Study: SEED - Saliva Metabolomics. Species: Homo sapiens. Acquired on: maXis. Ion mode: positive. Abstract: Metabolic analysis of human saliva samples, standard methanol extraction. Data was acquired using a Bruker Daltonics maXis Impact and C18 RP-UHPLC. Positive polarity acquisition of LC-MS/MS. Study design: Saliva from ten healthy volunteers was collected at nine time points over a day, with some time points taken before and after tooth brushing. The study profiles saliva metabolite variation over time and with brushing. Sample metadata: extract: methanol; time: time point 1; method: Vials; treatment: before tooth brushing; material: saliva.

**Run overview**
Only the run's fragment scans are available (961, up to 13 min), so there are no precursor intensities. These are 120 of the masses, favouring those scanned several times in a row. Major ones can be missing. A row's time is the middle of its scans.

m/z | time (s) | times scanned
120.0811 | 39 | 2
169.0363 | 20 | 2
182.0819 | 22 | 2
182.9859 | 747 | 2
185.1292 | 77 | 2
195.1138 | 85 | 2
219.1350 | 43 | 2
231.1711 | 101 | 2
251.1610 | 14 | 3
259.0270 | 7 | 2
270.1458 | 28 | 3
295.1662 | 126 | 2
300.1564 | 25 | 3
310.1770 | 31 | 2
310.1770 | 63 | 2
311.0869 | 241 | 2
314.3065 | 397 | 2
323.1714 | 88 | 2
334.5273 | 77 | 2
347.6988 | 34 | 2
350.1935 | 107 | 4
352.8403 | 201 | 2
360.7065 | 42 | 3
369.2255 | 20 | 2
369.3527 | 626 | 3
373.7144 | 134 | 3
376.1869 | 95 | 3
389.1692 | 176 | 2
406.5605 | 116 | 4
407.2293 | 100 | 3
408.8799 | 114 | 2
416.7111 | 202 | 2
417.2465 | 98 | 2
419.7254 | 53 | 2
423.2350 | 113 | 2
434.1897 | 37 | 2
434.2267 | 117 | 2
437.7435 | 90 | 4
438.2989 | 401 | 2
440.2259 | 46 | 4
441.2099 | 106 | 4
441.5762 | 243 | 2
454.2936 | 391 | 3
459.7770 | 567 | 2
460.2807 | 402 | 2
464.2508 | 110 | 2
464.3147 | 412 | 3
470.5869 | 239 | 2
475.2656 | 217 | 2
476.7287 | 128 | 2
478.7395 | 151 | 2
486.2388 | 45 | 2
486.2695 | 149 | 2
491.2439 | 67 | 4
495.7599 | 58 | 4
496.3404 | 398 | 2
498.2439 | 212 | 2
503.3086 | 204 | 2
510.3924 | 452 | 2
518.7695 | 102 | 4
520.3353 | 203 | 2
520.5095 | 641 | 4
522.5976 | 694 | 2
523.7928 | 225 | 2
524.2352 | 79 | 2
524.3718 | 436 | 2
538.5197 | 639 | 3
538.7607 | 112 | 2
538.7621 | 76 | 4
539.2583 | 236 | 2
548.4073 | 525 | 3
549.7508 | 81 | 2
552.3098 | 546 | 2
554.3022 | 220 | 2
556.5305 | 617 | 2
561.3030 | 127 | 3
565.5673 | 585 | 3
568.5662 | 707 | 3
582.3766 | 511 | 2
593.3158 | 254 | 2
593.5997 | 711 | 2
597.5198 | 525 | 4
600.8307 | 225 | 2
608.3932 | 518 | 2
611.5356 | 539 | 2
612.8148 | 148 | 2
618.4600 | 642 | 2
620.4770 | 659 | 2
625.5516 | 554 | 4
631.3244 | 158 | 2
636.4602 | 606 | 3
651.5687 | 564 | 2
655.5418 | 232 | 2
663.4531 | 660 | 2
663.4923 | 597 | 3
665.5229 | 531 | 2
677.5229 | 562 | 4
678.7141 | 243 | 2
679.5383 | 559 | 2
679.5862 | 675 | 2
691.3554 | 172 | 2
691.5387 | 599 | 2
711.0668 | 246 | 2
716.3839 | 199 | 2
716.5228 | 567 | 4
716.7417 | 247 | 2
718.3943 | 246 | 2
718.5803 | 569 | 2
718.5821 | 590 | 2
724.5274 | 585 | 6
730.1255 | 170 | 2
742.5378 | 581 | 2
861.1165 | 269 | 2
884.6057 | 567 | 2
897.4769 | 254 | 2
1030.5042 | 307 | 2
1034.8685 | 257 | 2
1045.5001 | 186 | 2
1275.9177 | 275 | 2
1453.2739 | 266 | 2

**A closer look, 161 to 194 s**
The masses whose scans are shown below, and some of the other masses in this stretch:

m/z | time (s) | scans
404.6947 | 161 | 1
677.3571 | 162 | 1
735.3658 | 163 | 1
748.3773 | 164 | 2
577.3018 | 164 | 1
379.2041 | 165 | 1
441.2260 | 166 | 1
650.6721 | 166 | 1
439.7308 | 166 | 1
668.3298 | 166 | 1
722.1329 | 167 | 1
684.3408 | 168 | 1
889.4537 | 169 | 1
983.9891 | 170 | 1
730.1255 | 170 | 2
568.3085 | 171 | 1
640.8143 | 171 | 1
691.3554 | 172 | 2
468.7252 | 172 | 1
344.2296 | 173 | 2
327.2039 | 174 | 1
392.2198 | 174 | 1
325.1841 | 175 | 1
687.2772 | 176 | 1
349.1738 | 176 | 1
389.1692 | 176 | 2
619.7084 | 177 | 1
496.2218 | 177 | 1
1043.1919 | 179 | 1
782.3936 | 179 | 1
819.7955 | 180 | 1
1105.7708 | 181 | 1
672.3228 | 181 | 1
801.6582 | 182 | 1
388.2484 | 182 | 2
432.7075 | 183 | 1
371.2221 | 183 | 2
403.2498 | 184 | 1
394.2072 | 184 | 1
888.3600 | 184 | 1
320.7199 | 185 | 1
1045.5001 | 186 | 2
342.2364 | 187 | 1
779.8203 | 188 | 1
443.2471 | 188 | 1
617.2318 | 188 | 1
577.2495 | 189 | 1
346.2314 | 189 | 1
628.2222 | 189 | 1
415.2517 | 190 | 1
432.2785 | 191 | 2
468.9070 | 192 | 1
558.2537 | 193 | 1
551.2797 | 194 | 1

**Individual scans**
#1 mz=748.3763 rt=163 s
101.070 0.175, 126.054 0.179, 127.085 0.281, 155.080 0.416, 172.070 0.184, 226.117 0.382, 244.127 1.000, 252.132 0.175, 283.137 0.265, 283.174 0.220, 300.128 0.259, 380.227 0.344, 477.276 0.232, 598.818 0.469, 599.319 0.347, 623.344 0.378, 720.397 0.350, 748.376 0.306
Unassigned.

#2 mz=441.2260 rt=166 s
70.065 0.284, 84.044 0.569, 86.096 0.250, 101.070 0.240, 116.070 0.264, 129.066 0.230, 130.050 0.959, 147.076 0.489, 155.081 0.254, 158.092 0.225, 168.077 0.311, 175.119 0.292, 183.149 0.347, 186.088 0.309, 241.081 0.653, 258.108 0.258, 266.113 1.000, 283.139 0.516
Small ions: 147.076 C5H11N2O3+, 116.070 C5H10NO2+, 101.070 C4H9N2O+, 86.096 C5H12N+, 70.065 C4H8N+. Commonly read as 86.096 (leucine or isoleucine immonium), 70.065 (proline immonium), though other structures fit.

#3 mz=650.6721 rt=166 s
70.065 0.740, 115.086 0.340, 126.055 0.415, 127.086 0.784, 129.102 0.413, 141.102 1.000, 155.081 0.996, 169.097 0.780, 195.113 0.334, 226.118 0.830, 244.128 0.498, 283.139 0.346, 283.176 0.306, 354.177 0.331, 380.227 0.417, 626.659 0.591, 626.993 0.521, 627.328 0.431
Small ions: 115.086 C5H11N2O+, 70.065 C4H8N+. Commonly read as 70.065 (proline immonium), though other structures fit.

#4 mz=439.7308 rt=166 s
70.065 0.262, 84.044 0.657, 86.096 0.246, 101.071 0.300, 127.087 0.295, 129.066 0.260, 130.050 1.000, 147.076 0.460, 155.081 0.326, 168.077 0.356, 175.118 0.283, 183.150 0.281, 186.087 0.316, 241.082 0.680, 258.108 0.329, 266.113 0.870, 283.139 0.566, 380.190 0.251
Small ions: 147.076 C5H11N2O3+, 101.071 C4H9N2O+, 86.096 C5H12N+, 70.065 C4H8N+. Commonly read as 86.096 (leucine or isoleucine immonium), 70.065 (proline immonium), though other structures fit.

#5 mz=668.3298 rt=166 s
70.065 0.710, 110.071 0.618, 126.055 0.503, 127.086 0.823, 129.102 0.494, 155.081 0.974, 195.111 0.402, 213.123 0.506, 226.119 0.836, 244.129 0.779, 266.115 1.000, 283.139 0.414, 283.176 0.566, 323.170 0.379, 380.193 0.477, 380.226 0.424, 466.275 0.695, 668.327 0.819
Small ions: 70.065 C4H8N+. Commonly read as 70.065 (proline immonium), though other structures fit.

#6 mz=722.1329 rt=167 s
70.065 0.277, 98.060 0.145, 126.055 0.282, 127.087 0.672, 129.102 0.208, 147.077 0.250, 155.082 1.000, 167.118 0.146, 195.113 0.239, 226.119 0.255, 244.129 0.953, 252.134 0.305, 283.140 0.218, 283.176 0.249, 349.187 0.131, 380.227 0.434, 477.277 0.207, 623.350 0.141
Small ions: 147.077 C5H11N2O3+, 70.065 C4H8N+. Commonly read as 70.065 (proline immonium), though other structures fit.

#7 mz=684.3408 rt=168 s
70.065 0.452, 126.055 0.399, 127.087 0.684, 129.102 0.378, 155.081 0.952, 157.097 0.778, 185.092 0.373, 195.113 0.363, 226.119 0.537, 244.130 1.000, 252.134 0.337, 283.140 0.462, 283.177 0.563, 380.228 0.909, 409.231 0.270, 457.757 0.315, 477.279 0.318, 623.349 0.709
Small ions: 70.065 C4H8N+. Commonly read as 70.065 (proline immonium), though other structures fit.

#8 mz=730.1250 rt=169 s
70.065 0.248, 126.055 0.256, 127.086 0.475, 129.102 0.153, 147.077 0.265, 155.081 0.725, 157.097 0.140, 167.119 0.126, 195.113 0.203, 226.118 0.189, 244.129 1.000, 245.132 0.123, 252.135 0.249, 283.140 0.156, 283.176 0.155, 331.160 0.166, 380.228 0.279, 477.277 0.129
Small ions: 70.065 C4H8N+. Commonly read as 70.065 (proline immonium), though other structures fit.

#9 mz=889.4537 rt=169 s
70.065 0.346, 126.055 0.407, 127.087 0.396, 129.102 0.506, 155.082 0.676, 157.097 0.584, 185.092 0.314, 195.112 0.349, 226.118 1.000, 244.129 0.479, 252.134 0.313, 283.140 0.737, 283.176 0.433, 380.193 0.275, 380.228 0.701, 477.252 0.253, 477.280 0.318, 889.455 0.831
Small ions: 70.065 C4H8N+. Commonly read as 70.065 (proline immonium), though other structures fit.

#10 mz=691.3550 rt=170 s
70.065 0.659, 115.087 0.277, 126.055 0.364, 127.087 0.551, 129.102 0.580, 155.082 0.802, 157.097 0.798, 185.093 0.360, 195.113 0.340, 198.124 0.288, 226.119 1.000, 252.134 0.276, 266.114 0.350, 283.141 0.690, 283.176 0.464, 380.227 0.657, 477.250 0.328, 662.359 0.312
Small ions: 115.087 C5H11N2O+, 70.065 C4H8N+. Commonly read as 70.065 (proline immonium), though other structures fit.

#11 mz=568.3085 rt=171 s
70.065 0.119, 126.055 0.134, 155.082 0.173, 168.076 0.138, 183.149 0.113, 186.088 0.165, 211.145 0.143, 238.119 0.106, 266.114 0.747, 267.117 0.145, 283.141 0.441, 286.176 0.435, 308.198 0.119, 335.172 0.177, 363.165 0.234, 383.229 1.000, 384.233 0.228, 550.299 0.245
Mass differences fit H2O to 550.299. Small ions: 70.065 C4H8N+.

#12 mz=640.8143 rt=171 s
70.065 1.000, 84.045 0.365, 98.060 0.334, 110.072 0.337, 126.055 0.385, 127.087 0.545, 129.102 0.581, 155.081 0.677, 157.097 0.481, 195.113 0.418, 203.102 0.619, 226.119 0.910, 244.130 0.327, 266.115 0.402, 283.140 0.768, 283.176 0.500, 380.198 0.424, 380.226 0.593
Small ions: 84.045 C4H6NO+, 70.065 C4H8N+. Commonly read as 84.045 (glutamate or glutamine fragment), 70.065 (proline immonium), though other structures fit.

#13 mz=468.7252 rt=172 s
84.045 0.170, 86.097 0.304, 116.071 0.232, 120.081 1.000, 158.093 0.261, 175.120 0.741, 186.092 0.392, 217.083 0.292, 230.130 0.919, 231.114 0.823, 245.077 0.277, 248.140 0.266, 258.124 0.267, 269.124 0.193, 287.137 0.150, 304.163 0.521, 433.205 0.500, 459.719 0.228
Small ions: 120.081 C8H10N+, 116.071 C5H10NO2+, 86.097 C5H12N+, 84.045 C4H6NO+. Commonly read as 120.081 (phenylalanine immonium), 86.097 (leucine or isoleucine immonium), 84.045 (glutamate or glutamine fragment), though other structures fit.

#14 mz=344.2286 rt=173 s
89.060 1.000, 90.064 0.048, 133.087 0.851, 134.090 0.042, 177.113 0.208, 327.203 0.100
Best structure, with high confidence: heptaethylene glycol, OCCOCCOCCOCCOCCOCCOCCO (C14H30O8, [M+NH4]+). Confidence 0.96.
Assigned peaks: 89.060 C4H9O2+ (piece *CCOCCO); 133.087 C6H13O3+ (piece *CCOCCOCCO); 177.113 C8H17O4+ (piece *CCOCCOCCOCCO); 327.203 C14H31O8+ loss of NH3
Possible structures for C14H30O8 [M+NH4]+ (probability): 96% heptaethylene glycol, OCCOCCOCCOCCOCCOCCOCCO; 4% other

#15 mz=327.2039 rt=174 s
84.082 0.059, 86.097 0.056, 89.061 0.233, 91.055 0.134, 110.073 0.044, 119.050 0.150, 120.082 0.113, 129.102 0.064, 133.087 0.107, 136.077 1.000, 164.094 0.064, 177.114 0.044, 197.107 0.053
Appears at about the same time as scan 14, and the two masses fit one molecule, C14H30O8, as [M+NH4]+ there and [M+H]+ here. Going by this scan only: Small ions: 120.082 C8H10N+, 91.055 C7H7+, 89.061 C4H9O2+, 86.097 C5H12N+, 84.082 C5H10N+. Commonly read as 89.061 (polyethylene glycol unit), though other structures fit. Ranked ion formulas (unconfirmed): C15H27N4O4+ 0.11.

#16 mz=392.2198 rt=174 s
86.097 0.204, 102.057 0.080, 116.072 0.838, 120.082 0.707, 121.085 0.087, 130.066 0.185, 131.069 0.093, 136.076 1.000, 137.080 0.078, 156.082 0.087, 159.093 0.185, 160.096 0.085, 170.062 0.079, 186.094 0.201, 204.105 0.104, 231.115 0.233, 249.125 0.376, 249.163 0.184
Tentatively Tyr-Ile-Pro, CCC(C)C(NC(=O)C(N)Cc1ccc(O)cc1)C(=O)N1CCCC1C(=O)O or a related isomer (C20H29N3O5, [M+H]+). Confidence 0.52. Likely class: Carboxylic acids and derivatives.
Assigned peaks: 86.097 C5H12N+; 116.072 C5H10NO2+; 120.082 C8H10N+; 130.066 C9H8N+; 136.076 C8H10NO+; 156.082 C11H10N+; 159.093 C10H11N2+; 170.062 C11H8NO+; 231.115 C13H15N2O2+; 249.125 C13H17N2O3+; 249.163 C19H21+
Possible structures for C20H29N3O5 [M+H]+ (probability): 15% Tyr-Ile-Pro, CCC(C)C(NC(=O)C(N)Cc1ccc(O)cc1)C(=O)N1CCCC1C(=O)O; 12% Leu-Tyr-Pro, CC(C)CC(N)C(=O)NC(Cc1ccc(O)cc1)C(=O)N1CCCC1C(=O)O; 8% Tyr-Leu-Pro, CC(C)CC(NC(=O)C(N)Cc1ccc(O)cc1)C(=O)N1CCCC1C(=O)O; 4% Ile-Tyr-Pro, CCC(C)C(N)C(=O)NC(Cc1ccc(O)cc1)C(=O)N1CCCC1C(=O)O; 61% other

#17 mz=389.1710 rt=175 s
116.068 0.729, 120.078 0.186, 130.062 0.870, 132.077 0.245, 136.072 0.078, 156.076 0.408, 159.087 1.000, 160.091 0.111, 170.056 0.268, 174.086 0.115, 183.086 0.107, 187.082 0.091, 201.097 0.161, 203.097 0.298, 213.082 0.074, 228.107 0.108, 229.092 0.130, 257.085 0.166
Small ions: 170.056 C6H8N3O3+.

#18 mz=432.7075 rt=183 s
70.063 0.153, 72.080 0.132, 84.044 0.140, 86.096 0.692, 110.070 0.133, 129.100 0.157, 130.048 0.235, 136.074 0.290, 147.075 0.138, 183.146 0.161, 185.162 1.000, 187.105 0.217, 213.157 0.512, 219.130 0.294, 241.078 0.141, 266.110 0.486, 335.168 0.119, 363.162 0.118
Small ions: 86.096 C5H12N+. Commonly read as 86.096 (leucine or isoleucine immonium), though other structures fit.

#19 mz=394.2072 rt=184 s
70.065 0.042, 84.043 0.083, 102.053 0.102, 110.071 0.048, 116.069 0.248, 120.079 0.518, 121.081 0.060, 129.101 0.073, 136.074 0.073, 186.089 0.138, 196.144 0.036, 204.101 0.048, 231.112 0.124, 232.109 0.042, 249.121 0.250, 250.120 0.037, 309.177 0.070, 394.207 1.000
Small ions: 70.065 C4H8N+.

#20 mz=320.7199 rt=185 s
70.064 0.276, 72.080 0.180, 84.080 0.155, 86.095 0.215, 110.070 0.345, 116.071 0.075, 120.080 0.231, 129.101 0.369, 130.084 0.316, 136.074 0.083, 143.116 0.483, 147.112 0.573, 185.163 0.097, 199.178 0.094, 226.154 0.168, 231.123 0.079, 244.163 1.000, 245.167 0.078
Small ions: 116.071 C5H10NO2+, 84.080 C5H10N+, 72.080 C4H10N+, 70.064 C4H8N+. Commonly read as 84.080 (lysine or pipecolate immonium), 70.064 (proline immonium), though other structures fit.

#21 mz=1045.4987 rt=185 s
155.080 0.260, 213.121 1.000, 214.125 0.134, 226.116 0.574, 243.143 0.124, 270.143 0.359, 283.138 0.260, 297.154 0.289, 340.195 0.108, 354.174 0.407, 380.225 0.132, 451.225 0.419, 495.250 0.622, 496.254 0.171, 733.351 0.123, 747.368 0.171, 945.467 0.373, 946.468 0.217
Unknown.

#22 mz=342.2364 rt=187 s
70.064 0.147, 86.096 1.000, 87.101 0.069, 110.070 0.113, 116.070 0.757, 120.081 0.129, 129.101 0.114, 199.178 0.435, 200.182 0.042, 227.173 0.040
Tentatively Ile-Ile-Pro, CCC(C)C(N)C(=O)NC(C(=O)N1CCCC1C(=O)O)C(C)CC or a related isomer (C17H31N3O4, [M+H]+). Confidence 0.51.
Assigned peaks: 70.064 C4H8N+; 86.096 C5H12N+; 116.070 C5H10NO2+; 120.081 C8H10N+
Possible structures for C17H31N3O4 [M+H]+ (probability): 6% Ile-Ile-Pro, CCC(C)C(N)C(=O)NC(C(=O)N1CCCC1C(=O)O)C(C)CC; 4% Ile-Leu-Pro, CCC(C)C(N)C(=O)NC(CC(C)C)C(=O)N1CCCC1C(=O)O; 90% other

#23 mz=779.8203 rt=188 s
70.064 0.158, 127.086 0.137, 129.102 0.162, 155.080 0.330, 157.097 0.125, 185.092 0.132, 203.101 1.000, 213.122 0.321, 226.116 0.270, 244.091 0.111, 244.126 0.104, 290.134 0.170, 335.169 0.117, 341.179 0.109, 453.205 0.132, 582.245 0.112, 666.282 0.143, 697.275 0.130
Small ions: 70.064 C4H8N+. Commonly read as 70.064 (proline immonium), though other structures fit.

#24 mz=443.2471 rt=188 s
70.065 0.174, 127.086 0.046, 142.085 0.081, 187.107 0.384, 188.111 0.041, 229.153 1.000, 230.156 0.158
Ion C20H35N4O7+, likely [M+H]+ of C20H34N4O7; structure open.

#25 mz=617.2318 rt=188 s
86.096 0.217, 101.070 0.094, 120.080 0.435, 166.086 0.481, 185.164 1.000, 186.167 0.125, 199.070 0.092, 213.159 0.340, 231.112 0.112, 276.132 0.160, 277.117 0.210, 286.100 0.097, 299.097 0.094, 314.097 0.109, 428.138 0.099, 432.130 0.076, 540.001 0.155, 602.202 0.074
Small ions: 101.070 C4H9N2O+, 86.096 C5H12N+. Commonly read as 86.096 (leucine or isoleucine immonium), though other structures fit.

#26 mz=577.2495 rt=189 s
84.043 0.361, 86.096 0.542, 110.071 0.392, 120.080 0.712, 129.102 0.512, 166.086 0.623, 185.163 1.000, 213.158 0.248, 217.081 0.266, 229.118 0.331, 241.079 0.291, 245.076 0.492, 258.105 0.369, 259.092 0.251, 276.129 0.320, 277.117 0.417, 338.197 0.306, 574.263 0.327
Ion formula probably C22H37N6O12+. This spectrum alone may not be enough to confirm it. Confidence 0.53.
Assigned peaks: 86.096 C5H12N+; 110.071 C5H8N3+; 120.080 C8H10N+; 129.102 C6H13N2O+; 166.086 C9H12NO2+; 259.092 C10H15N2O6+

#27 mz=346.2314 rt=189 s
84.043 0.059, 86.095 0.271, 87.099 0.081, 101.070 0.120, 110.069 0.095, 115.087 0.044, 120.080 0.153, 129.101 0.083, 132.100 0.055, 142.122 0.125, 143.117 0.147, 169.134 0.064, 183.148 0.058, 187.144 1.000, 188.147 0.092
Ion C16H32N3O5+, likely [M+H]+ of C16H31N3O5; structure open. This scan alone may not settle the call. Confidence 0.71.
Assigned peaks: 84.043 C4H6NO+; 101.070 C4H9N2O+; 115.087 C5H11N2O+; 120.080 C8H10N+; 169.134 C9H17N2O+; 187.144 C9H19N2O2+
Possible structures for C16H31N3O5 [M+H]+ (probability): 6% Thr-Ile-Leu, CCC(C)C(NC(=O)C(N)C(C)O)C(=O)NC(CC(C)C)C(=O)O; 4% Thr-Ile-Ile, CCC(C)C(NC(=O)C(NC(=O)C(N)C(C)O)C(C)CC)C(=O)O; 3% Thr-Leu-Leu, CC(C)CC(NC(=O)C(CC(C)C)NC(=O)C(N)C(C)O)C(=O)O; 3% Thr-Leu-Ile, CCC(C)C(NC(=O)C(CC(C)C)NC(=O)C(N)C(C)O)C(=O)O; 84% other

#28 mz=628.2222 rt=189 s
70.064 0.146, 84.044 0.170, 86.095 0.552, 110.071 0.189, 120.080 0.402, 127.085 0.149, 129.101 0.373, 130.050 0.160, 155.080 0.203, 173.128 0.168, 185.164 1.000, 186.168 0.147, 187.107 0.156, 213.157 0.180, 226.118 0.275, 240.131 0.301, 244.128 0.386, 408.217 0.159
Small ions: 130.050 C5H8NO3+, 70.064 C4H8N+.

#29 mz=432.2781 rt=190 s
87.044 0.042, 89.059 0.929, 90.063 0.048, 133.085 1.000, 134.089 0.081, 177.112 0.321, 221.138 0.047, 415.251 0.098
[M+NH4]+ of C18H38O10, probably Nonaethylene glycol, OCCOCCOCCOCCOCCOCCOCCOCCOCCO. Confidence 0.88. Likely class: Organooxygen compounds.
Assigned peaks: 87.044 C4H7O2+; 89.059 C4H9O2+ (piece *CCOCCO); 133.085 C6H13O3+ (piece *CCOCCOCCO); 177.112 C8H17O4+ (piece *CCOCCOCCOCCO); 221.138 C10H21O5+ (piece *CCOCCOCCOCCOCCO)
Possible structures for C18H38O10 [M+NH4]+ (probability): 88% Nonaethylene glycol, OCCOCCOCCOCCOCCOCCOCCOCCOCCO; 12% other

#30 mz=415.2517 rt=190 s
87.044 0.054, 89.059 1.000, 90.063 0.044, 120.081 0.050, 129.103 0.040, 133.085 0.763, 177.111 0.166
Appears at about the same time as scan 29, and the two masses fit one molecule, C18H38O10, as [M+NH4]+ there and [M+H]+ here. [M+H]+ of C18H38O10, probably Nonaethylene glycol, OCCOCCOCCOCCOCCOCCOCCOCCOCCO. This scan alone may not settle the call. Confidence 0.88.
Assigned peaks: 87.044 C4H7O2+; 89.059 C4H9O2+ (piece *CCOCCO); 133.085 C6H13O3+ (piece *CCOCCOCCO)
Possible structures for C18H38O10 [M+H]+ (probability): 88% Nonaethylene glycol, OCCOCCOCCOCCOCCOCCOCCOCCOCCO; 12% other

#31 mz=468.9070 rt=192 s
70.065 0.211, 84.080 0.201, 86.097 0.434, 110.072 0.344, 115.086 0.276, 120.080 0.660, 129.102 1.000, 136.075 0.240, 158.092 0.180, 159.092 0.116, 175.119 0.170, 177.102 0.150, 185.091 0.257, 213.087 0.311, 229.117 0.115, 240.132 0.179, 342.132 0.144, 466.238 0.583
Small ions: 159.092 C10H11N2+, 115.086 C5H11N2O+, 86.097 C5H12N+, 84.080 C5H10N+, 70.065 C4H8N+. Commonly read as 86.097 (leucine or isoleucine immonium), 84.080 (lysine or pipecolate immonium), 70.065 (proline immonium), though other structures fit.

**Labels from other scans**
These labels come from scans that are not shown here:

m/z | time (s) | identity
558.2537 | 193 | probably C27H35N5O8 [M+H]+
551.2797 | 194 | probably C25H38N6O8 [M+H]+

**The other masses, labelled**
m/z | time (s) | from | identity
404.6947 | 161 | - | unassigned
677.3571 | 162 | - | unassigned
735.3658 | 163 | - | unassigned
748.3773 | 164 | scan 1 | unassigned
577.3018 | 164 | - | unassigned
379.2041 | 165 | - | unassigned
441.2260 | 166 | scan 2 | unassigned
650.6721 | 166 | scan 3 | unassigned
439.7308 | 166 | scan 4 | unassigned
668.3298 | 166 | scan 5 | unassigned
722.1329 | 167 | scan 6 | unassigned
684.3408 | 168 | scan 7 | unassigned
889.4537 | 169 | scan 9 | unassigned
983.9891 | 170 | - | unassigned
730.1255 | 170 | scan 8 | unassigned
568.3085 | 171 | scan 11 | unassigned
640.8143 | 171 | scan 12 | unassigned
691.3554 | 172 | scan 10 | unassigned
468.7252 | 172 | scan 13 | unassigned
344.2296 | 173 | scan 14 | heptaethylene glycol, C14H30O8 [M+NH4]+, usually a lab contaminant
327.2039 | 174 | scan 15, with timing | probably [M+H]+ of the molecule that gives 344.2296 (heptaethylene glycol), usually a lab contaminant
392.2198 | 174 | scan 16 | tentatively Tyr-Ile-Pro or an isomer, C20H29N3O5 [M+H]+
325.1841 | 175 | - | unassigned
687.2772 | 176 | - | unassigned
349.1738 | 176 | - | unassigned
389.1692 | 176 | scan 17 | unassigned
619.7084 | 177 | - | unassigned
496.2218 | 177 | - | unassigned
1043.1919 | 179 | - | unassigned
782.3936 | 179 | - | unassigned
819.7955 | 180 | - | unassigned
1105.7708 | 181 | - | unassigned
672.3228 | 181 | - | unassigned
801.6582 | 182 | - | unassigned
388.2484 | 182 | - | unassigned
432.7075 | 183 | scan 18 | unassigned
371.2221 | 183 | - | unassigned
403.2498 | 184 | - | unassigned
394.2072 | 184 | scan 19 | unassigned
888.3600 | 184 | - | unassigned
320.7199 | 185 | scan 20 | unassigned
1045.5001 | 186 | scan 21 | unassigned
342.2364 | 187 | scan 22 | tentatively Ile-Ile-Pro or an isomer, C17H31N3O4 [M+H]+
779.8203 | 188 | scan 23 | unassigned
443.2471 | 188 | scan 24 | probably C20H34N4O7 [M+H]+
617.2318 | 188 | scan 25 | unassigned
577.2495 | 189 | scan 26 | tentatively C22H37N6O12+
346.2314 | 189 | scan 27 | probably C16H31N3O5 [M+H]+
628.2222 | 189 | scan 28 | unassigned
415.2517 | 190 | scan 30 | likely Nonaethylene glycol, C18H38O10 [M+H]+, usually a lab contaminant
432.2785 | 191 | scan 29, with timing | probably [M+NH4]+ of the molecule that gives 415.2517 (likely Nonaethylene glycol), usually a lab contaminant
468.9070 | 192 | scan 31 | unassigned

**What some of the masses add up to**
- At 173 s, 2 masses probably come from one molecule, heptaethylene glycol (C14H30O8), usually a lab contaminant: 344.2296 [M+NH4]+ and 327.2039 [M+H]+.
- At 190 s, 2 masses probably come from one molecule, likely Nonaethylene glycol (C18H38O10), usually a lab contaminant: 415.2517 [M+H]+ and 432.2785 [M+NH4]+.